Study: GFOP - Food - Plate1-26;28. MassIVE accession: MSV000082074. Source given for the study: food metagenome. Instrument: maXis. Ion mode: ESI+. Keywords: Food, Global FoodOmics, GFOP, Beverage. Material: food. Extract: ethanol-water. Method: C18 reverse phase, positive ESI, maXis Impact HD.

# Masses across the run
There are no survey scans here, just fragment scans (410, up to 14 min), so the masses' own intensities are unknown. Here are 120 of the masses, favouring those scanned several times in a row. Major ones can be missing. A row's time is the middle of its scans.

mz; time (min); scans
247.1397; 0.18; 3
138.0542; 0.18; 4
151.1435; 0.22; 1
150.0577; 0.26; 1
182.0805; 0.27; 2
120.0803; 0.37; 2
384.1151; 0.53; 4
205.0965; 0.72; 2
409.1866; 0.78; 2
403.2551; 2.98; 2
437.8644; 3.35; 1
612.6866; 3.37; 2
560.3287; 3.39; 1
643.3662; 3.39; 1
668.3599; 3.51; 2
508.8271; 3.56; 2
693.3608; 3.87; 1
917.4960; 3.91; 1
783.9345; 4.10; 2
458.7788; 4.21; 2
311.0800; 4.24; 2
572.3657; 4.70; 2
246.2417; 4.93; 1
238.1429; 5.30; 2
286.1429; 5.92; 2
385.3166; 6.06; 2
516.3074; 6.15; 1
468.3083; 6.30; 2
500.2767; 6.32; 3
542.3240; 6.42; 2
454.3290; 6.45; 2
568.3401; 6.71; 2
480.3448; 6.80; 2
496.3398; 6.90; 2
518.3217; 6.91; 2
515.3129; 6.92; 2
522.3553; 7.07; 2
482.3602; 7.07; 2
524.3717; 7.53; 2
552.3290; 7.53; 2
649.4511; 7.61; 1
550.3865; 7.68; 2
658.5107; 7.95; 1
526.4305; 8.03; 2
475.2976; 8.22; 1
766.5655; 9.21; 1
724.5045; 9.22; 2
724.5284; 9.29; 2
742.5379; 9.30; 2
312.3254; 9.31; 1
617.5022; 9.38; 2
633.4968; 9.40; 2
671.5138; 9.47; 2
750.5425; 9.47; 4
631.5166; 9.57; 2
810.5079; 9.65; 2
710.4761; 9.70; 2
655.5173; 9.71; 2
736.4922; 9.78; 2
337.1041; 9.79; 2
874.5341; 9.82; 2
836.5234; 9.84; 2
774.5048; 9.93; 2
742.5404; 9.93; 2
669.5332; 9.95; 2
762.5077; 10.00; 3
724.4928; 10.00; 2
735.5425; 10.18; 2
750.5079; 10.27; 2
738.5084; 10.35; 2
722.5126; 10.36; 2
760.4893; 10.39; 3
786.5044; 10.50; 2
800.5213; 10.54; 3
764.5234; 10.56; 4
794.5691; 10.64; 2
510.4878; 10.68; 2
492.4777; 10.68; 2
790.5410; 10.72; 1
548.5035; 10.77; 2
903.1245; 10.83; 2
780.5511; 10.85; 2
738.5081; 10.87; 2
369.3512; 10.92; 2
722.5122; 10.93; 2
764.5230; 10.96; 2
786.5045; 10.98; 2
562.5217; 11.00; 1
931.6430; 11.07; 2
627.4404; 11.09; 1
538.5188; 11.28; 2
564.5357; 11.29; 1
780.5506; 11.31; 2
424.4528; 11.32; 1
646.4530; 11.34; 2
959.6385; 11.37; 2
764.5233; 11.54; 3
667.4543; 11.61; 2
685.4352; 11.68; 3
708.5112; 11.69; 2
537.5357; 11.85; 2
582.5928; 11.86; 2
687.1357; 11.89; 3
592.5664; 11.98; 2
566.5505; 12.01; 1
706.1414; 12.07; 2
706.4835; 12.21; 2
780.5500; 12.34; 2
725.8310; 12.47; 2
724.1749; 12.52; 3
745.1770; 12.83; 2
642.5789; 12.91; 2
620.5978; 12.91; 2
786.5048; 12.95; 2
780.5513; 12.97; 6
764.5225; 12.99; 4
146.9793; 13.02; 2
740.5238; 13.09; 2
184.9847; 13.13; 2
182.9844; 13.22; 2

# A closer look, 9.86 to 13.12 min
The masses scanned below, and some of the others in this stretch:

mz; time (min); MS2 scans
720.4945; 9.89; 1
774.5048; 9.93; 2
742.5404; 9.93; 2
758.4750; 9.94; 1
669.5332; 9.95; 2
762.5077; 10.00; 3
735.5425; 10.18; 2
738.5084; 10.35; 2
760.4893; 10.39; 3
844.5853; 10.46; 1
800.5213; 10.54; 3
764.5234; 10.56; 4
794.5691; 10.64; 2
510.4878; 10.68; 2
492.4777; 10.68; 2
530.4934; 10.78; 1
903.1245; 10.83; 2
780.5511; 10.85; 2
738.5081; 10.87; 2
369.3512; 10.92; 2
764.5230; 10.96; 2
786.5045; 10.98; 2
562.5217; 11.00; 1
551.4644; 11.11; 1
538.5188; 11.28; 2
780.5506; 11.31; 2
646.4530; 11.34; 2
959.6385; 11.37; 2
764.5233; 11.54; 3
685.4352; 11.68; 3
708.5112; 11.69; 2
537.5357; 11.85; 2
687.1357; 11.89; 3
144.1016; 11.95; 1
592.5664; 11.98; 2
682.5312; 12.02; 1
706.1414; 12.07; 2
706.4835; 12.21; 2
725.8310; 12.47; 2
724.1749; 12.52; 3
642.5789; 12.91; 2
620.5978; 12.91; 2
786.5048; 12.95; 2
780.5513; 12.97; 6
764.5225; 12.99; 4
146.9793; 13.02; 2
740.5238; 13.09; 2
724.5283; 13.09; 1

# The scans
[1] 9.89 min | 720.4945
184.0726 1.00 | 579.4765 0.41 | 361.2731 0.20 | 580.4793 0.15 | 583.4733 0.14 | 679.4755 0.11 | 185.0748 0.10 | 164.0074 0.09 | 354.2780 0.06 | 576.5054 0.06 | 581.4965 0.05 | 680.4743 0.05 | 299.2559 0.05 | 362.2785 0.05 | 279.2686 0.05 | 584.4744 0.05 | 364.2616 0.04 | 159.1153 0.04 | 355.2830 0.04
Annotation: Ion formula probably C41H71NO7P+. (p = 0.78). Class: Glycerophospholipids.
Peak formulas, by exact mass: 159.1153 = C12H15+ | 184.0726 = C5H15NO4P+ | 299.2559 = C18H35O3+ | 354.2780 = C24H36NO+ | 355.2830 = C21H39O4+ | 361.2731 = C23H37O3+ | 364.2616 = C25H34NO+ | 579.4765 = C39H63O3+

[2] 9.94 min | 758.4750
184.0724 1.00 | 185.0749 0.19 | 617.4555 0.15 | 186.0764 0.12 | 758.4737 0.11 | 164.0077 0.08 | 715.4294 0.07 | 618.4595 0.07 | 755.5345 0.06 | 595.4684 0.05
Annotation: Ion formula probably C41H70NNaO8P+. (p = 0.83). Class: Glycerophospholipids.
Peak formulas, by exact mass: 164.0077 = C2H8NNaO4P+ | 617.4555 = C37H64NO4P+• | 715.4294 = C39H65NaO8P+ (C2H5N lost) | 758.4737 = C41H70NNaO8P+ precursor

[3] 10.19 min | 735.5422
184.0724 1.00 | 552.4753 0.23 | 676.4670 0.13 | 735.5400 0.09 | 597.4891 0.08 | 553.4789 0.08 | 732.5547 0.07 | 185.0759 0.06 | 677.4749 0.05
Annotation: Likely the lipid SM 37:5;O3 (C42H77N2O7P, [M+H-H2O]+). (p = 0.71).
Peak formulas, by exact mass: 184.0724 = C5H15NO4P+ | 676.4670 = C39H67NO6P+ (C3H9N lost) | 735.5400 = C42H76N2O6P+ precursor

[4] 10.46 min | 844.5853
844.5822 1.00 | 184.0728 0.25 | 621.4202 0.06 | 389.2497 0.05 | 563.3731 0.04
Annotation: Ion formula probably C49H83NO8P+.
Peak formulas, by exact mass: 184.0728 = C5H15NO4P+ | 563.3731 = C36H51O5+ | 844.5822 = C49H83NO8P+ precursor

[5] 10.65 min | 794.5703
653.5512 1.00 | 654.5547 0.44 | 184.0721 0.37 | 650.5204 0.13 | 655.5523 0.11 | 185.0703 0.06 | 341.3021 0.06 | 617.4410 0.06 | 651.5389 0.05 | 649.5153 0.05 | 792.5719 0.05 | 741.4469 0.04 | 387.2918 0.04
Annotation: Composition C45H81NO8P+; not identified further. (p = 1.00). Class: Glycerophospholipids.
Peak formulas, by exact mass: 184.0721 = C5H15NO4P+ | 341.3021 = C21H41O3+

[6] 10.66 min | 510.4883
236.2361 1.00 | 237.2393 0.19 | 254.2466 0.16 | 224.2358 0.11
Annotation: Likely the lipid Cer 32:1;O2 (C32H63NO3, [M+H]+). (p = 0.84).
Peak formulas, by exact mass: 224.2358 = C15H30N+ | 236.2361 = C16H30N+ | 254.2466 = C16H32NO+

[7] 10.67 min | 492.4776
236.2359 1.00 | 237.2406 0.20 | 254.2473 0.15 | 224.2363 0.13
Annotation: Elutes with scan 6, and together they fit one molecule, C32H63NO3, as [M+H]+ there and [M+H-H2O]+ here. Tentatively the lipid Cer 32:1;O2 (C32H63NO3, [M+H-H2O]+). (p = 0.67).
Peak formulas, by exact mass: 224.2363 = C15H30N+ | 236.2359 = C16H30N+ | 254.2473 = C16H32NO+

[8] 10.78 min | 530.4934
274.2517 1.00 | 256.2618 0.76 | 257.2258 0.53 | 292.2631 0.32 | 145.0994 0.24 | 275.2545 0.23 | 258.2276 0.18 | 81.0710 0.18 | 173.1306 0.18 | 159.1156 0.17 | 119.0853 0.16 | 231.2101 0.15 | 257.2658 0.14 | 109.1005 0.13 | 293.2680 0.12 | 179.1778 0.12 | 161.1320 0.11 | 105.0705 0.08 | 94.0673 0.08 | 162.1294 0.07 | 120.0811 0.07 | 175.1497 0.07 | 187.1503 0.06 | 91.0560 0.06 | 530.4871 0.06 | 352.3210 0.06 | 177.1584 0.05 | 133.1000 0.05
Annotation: Tentatively the lipid Cer 35:3;O2 (C35H65NO3, [M+H-H2O]+). (p = 0.57).
Peak formulas, by exact mass: 109.1005 = C8H13+ | 119.0853 = C9H11+ | 120.0811 = C8H10N+ | 133.1000 = C10H13+ | 159.1156 = C12H15+ | 161.1320 = C12H17+ | 173.1306 = C13H17+ | 179.1778 = C13H23+ | 231.2101 = C17H27+ | 256.2618 = C16H34NO+ | 257.2258 = C19H29+ | 274.2517 = C19H32N+ | 292.2631 = C19H34NO+ | 352.3210 = C22H42NO2+ | 530.4871 = C35H64NO2+ precursor

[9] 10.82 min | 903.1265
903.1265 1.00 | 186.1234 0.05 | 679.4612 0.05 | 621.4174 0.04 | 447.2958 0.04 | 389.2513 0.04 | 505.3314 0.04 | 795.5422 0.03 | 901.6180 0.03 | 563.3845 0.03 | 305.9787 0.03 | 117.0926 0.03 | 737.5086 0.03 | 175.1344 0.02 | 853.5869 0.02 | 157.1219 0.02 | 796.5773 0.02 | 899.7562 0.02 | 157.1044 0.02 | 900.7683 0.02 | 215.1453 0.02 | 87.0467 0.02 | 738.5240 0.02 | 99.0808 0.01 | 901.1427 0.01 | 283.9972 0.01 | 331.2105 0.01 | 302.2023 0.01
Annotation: Fragments with one fitting formula: 157.1219 C9H17O2+, 99.0808 C6H11O+. Formula: undetermined. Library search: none.

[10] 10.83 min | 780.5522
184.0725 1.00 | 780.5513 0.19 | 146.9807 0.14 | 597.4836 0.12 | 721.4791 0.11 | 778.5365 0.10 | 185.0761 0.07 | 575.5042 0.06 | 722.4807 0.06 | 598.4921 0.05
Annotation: Ion formula probably C42H80NNaO8P+. (p = 0.62). Class: Glycerophospholipids.
Peak formulas, by exact mass: 146.9807 = C2H5NaO4P+ | 780.5513 = C42H80NNaO8P+ precursor

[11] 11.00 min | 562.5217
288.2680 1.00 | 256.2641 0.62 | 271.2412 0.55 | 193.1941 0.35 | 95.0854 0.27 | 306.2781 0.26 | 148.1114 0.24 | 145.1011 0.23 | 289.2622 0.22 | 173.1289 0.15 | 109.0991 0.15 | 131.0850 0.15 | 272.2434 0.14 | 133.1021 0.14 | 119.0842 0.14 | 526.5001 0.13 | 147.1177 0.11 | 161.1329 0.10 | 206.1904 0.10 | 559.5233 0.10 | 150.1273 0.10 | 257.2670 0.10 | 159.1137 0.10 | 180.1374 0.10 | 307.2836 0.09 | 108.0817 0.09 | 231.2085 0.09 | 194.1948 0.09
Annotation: Likely formula C36H67NO3 ([M+H]+, ion C36H68NO3+). (p = 0.93).
Peak formulas, by exact mass: 95.0854 = C7H11+ | 119.0842 = C9H11+ | 131.0850 = C10H11+ | 145.1011 = C11H13+ | 148.1114 = C10H14N+ | 150.1273 = C10H16N+ | 180.1374 = C11H18NO+ | 193.1941 = C14H25+ | 206.1904 = C14H24N+ | 231.2085 = C17H27+ | 271.2412 = C20H31+ | 288.2680 = C20H34N+ | 306.2781 = C20H36NO+

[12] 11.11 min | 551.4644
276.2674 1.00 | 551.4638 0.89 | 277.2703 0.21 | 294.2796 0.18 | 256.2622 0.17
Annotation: Formula: undetermined. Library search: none.

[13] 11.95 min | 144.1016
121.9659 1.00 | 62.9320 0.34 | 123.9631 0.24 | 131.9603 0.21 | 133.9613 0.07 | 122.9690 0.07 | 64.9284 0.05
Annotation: Reads as inorganic or metal-containing ion. (p = 0.80)

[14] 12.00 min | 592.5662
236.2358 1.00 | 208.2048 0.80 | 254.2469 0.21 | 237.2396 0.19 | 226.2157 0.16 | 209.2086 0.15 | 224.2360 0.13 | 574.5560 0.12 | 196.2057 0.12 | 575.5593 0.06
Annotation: Tentatively the lipid Cer 38:2;O2 (C38H73NO3, [M+H]+). (p = 0.64).
Peak formulas, by exact mass: 196.2057 = C13H26N+ | 208.2048 = C14H26N+ | 224.2360 = C15H30N+ | 226.2157 = C14H28NO+ | 236.2358 = C16H30N+ | 254.2469 = C16H32NO+ | 574.5560 = C38H72NO2+ (H2O lost)

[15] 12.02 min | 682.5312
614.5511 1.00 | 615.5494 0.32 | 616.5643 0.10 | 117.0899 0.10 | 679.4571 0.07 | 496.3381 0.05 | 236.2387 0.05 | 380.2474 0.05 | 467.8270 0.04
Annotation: Reads as inorganic or metal-containing ion. (p = 0.80)

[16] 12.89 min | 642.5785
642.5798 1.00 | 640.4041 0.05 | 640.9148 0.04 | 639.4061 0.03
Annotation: Composition C40H77NNaO3+; not identified further. Another ion of the same compound would help confirm this.

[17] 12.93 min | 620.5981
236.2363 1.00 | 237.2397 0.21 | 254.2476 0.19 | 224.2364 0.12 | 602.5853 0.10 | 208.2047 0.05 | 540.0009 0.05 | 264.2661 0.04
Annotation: Tentatively the lipid Cer 40:2;O2 (C40H77NO3, [M+H]+). (p = 0.54).
Peak formulas, by exact mass: 208.2047 = C14H26N+ | 224.2364 = C15H30N+ | 236.2363 = C16H30N+ | 254.2476 = C16H32NO+ | 264.2661 = C18H34N+ | 602.5853 = C40H76NO2+ (H2O lost)

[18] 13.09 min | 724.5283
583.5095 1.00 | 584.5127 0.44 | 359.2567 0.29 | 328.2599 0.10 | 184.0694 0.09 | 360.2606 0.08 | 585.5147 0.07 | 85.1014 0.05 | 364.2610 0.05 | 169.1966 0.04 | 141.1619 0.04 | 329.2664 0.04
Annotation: Ion formula probably C41H75NO7P+.

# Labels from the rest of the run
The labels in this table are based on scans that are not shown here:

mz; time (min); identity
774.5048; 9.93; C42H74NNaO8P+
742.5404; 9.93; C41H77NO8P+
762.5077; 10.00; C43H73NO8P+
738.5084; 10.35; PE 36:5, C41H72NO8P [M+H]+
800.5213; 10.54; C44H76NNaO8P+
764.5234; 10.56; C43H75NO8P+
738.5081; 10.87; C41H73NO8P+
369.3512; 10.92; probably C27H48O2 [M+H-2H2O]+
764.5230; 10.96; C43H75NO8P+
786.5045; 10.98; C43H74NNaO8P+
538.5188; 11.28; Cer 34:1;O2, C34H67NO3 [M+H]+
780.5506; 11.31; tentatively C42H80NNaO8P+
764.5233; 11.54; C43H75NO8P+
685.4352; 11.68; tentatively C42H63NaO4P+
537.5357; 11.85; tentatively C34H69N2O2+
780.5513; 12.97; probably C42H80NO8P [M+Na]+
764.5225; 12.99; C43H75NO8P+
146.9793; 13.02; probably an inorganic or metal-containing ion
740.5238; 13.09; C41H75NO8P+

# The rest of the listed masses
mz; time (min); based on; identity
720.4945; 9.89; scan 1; tentatively C41H71NO7P+
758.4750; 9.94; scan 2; tentatively C41H70NNaO8P+
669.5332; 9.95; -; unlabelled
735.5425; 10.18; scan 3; likely SM 37:5;O3, C42H77N2O7P [M+H-H2O]+
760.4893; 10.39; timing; probably [M+Na]+ of the molecule that gives 738.5084 (PE 36:5)
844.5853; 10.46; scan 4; tentatively C49H83NO8P+
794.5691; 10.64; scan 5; C45H81NO8P+
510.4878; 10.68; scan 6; likely Cer 32:1;O2, C32H63NO3 [M+H]+
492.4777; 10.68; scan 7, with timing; probably [M+H-H2O]+ of the molecule that gives 510.4878 (likely Cer 32:1;O2)
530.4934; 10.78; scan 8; tentatively Cer 35:3;O2, C35H65NO3 [M+H-H2O]+
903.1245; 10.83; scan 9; unlabelled
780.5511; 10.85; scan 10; tentatively C42H80NNaO8P+
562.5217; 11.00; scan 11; probably C36H67NO3 [M+H]+
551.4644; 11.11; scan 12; unlabelled
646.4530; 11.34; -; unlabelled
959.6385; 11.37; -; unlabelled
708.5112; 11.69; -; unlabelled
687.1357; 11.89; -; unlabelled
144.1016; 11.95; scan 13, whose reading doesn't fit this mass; unlabelled
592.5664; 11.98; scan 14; tentatively Cer 38:2;O2, C38H73NO3 [M+H]+
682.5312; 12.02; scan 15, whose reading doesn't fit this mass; unlabelled
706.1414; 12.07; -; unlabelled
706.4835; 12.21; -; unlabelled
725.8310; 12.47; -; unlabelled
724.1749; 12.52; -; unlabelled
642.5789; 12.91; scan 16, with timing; probably [M+Na]+ of the molecule that gives 620.5978 (tentatively Cer 40:2;O2)
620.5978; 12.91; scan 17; tentatively Cer 40:2;O2, C40H77NO3 [M+H]+
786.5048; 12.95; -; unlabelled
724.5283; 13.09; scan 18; tentatively C41H75NO7P+

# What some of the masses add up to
- At 10.35 min, 2 masses probably come from one molecule, PE 36:5 (C41H72NO8P): 738.5084 [M+H]+ and 760.4893 [M+Na]+.
- At 10.68 min, 2 masses probably come from one molecule, likely Cer 32:1;O2 (C32H63NO3): 510.4878 [M+H]+ and 492.4777 [M+H-H2O]+.
- At 12.91 min, 2 masses probably come from one molecule, tentatively Cer 40:2;O2 (C40H77NO3): 620.5978 [M+H]+ and 642.5789 [M+Na]+.